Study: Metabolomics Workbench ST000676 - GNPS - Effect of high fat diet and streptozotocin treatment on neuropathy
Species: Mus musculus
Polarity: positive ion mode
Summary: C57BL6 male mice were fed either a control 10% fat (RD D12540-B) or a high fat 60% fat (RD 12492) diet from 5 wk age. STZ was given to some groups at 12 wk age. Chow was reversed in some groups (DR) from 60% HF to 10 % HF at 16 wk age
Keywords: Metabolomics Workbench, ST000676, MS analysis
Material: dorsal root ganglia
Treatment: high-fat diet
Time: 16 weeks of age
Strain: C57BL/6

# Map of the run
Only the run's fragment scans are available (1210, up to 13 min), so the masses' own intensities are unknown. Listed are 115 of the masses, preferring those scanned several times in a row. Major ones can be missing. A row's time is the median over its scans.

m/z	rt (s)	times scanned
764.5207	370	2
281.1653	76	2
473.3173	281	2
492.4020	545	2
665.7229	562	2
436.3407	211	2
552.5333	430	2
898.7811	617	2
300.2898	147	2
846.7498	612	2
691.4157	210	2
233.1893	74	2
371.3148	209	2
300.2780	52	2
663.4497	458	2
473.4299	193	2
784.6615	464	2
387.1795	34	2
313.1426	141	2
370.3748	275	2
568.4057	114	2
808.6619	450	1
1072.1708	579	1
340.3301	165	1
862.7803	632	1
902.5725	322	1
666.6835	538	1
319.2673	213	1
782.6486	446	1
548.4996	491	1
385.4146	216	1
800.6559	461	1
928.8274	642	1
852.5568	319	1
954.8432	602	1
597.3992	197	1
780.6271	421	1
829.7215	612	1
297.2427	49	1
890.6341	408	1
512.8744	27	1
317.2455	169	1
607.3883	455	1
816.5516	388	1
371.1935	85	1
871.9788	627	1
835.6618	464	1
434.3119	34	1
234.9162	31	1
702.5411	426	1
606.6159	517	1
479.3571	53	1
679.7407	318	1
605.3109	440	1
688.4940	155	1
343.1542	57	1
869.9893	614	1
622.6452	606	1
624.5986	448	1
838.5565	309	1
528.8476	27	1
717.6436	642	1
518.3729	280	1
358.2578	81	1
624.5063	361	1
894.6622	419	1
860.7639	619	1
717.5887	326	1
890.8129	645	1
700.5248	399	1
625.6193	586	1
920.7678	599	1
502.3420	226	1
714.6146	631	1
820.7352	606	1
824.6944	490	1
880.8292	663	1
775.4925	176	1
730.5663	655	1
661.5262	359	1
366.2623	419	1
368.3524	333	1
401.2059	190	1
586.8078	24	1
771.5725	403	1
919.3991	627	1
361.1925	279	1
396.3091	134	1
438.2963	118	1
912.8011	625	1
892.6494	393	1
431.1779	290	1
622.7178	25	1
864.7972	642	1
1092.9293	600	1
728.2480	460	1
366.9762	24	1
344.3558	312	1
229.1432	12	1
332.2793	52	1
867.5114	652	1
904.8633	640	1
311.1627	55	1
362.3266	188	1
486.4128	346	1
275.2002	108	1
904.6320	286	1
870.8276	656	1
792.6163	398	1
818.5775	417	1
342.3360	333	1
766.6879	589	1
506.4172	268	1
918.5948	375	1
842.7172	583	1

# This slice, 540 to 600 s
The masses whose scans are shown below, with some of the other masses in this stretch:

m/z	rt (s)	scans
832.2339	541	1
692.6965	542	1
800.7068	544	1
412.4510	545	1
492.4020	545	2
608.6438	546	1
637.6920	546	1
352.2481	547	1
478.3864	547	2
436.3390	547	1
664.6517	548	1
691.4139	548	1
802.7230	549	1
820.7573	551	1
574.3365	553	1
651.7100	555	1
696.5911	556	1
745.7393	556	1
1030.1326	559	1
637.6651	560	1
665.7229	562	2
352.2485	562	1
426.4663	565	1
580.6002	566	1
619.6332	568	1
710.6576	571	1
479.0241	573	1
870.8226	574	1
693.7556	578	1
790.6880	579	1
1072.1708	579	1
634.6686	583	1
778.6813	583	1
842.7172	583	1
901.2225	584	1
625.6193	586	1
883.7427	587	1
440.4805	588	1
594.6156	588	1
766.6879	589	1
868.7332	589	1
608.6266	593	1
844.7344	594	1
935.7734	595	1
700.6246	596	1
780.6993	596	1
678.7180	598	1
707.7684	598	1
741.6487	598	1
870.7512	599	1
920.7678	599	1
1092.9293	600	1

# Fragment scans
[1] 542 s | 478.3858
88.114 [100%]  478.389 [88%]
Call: Tentative composition C29H52NO4+. A better scan would help confirm this.

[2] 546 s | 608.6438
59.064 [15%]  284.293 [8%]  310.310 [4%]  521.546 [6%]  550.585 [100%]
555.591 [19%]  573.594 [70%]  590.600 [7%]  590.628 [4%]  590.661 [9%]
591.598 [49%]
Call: Likely inorganic or metal-containing ion.

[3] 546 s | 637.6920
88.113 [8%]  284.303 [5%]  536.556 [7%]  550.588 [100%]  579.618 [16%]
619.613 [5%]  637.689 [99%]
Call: Likely inorganic or metal-containing ion.

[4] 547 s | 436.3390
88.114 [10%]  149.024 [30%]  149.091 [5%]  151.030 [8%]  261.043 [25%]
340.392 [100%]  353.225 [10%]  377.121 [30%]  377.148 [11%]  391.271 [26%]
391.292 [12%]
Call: Tentative composition C26H46NO4+. A better scan would help confirm this.

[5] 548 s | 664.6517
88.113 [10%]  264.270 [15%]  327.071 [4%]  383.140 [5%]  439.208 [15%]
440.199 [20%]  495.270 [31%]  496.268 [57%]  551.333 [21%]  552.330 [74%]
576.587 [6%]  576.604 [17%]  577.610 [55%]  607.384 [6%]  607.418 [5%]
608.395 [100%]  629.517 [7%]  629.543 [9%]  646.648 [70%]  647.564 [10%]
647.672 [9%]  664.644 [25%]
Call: Ion formula C43H86NO3+; adduct and structure open.

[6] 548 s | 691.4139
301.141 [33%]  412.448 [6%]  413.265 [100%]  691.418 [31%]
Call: Tentative composition C40H60NaO8+. A better scan would help confirm this.
Peaks: 691.418 C40H60NaO8+ precursor | 413.265 C24H38NaO4+ | 301.141 C16H22NaO4+

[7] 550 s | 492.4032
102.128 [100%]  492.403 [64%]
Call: Tentative composition C30H54NO4+. A better scan would help confirm this.
Peaks: 492.403 C30H54NO4+ precursor | 102.128 C6H16N+

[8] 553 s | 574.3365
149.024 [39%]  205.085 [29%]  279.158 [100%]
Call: Tentative composition C32H48NO8+. This ion alone may not settle the call.
Peaks: 279.158 C16H23O4+ | 205.085 C12H13O3+ | 149.024 C8H5O3+

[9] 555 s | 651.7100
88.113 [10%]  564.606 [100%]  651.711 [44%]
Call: Likely inorganic or metal-containing ion. A better scan would help confirm this.

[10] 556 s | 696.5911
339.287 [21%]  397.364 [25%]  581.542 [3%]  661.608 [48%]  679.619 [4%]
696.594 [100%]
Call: Tentative composition C45H78NO4+. A better scan would help confirm this.

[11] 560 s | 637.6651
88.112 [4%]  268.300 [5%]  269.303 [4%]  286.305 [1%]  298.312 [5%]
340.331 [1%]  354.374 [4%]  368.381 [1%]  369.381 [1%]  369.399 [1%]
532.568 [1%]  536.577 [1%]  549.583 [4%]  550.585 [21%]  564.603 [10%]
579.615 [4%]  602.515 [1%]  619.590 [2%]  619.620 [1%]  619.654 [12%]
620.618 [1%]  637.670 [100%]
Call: Tentative composition C42H86NO2+. What was isolated is the M+1 isotope of that ion.

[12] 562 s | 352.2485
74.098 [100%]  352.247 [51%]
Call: Tentative composition C20H34NO4+.
Peaks: 352.247 C20H34NO4+ precursor | 74.098 C4H12N+

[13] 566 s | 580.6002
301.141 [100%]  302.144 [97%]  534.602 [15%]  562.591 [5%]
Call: Tentative composition C38H78NO2+.

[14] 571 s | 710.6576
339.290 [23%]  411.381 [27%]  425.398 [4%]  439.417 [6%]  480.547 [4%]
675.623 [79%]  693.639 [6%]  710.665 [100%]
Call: Ion formula C44H88NO5+; adduct and structure open.

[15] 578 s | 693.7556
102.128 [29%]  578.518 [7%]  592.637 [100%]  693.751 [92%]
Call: Likely inorganic or metal-containing ion.

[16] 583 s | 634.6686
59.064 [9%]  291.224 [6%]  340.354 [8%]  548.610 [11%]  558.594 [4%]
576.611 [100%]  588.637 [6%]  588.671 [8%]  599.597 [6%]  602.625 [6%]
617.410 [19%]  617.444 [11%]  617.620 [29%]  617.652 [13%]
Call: Likely inorganic or metal-containing ion.

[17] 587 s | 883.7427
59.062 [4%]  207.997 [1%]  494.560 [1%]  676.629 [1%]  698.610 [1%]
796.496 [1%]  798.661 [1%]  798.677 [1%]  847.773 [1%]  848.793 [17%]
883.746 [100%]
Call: Tentative composition C55H99N2O6+. This ion alone may not settle the call.

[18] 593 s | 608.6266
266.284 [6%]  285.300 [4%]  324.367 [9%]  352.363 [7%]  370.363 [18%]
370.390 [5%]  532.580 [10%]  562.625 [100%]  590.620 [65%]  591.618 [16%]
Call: Likely formula C40H81NO2 ([M+H]+, ion C40H82NO2+). A better scan would help confirm this.
Peaks: 590.620 C40H80NO+ (H2O lost) | 562.625 C39H80N+ (CH2O2 lost) | 532.580 C37H74N+ (C3H8O2 lost) | 266.284 C18H36N+

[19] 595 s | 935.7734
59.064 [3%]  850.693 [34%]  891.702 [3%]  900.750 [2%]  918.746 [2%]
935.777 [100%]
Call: Tentative composition C59H103N2O6+. This ion alone may not settle the call.
Peaks: 935.777 C59H103N2O6+ precursor | 900.750 C59H98NO5+ (H2O + NH3 lost) | 850.693 C54H92NO6+ (C5H11N lost)

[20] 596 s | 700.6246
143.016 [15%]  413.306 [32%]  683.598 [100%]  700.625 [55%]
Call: [M+NH4]+ of C42H82O4S; a weak lead is octadecyl 3-(3-octadecoxy-3-oxopropyl)sulfanylpropanoate, CCCCCCCCCCCCCCCCCCOC(=O)CCSCCC(=O)OCCCCCCCCCCCCCCCCCC or something close to it.
Peaks: 700.625 C42H86NO4S+ precursor | 683.598 C42H83O4S+ (NH3 lost) | 143.016 C6H7O2S+

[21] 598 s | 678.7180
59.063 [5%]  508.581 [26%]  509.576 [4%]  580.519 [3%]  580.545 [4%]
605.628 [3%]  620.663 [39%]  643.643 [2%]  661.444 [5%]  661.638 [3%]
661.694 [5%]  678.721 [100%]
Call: Likely inorganic or metal-containing ion.

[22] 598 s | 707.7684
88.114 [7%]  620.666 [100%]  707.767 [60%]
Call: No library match. Formula candidates: C47H99N2O+ 0.14.

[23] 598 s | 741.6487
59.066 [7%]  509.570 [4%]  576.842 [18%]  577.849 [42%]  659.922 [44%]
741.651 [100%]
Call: Tentative composition C44H89N2O4S+. This ion alone may not settle the call.

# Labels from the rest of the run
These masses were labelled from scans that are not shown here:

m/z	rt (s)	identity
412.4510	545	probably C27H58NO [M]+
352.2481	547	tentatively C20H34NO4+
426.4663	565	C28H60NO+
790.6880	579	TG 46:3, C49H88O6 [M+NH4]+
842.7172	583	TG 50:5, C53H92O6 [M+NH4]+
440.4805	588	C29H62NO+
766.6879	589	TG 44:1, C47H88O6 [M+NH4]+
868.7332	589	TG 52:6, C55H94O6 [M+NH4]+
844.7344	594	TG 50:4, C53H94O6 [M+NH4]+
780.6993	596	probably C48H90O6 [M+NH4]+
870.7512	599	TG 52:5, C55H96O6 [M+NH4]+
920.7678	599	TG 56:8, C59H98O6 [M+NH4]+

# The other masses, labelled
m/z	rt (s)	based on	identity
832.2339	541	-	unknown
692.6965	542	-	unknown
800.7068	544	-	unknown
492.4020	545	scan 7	tentatively C30H54NO4+
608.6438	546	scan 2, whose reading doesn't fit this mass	unknown
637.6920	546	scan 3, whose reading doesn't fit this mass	unknown
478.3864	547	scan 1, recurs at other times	tentatively C29H52NO4+ (perhaps background, or a peak's tail)
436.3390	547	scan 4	tentatively C26H46NO4+
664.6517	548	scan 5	probably C43H86NO3+
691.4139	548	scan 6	tentatively C40H60NaO8+
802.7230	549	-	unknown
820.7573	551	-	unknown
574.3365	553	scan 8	tentatively C32H48NO8+
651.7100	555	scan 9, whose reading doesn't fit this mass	unknown
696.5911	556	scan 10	tentatively C45H78NO4+
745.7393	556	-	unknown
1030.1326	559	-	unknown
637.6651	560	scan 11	perhaps an isotope peak of C42H86NO2+
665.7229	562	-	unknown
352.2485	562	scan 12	tentatively C20H34NO4+
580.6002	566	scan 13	tentatively C38H78NO2+
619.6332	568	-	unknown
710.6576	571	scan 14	probably C44H88NO5+
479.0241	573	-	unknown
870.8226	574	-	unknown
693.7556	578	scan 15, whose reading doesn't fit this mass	unknown
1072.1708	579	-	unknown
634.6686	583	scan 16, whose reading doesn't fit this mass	unknown
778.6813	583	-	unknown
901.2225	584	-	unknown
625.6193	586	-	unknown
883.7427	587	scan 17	tentatively C55H99N2O6+
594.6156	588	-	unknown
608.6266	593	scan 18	probably C40H81NO2 [M+H]+
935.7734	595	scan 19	tentatively C59H103N2O6+
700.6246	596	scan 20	tentatively octadecyl 3-(3-octadecoxy-3-oxopropyl)sulfanylpropanoate or an isomer, C42H82O4S [M+NH4]+, usually a lab contaminant
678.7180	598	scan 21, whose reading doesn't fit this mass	unknown
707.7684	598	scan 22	unknown
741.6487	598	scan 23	tentatively C44H89N2O4S+
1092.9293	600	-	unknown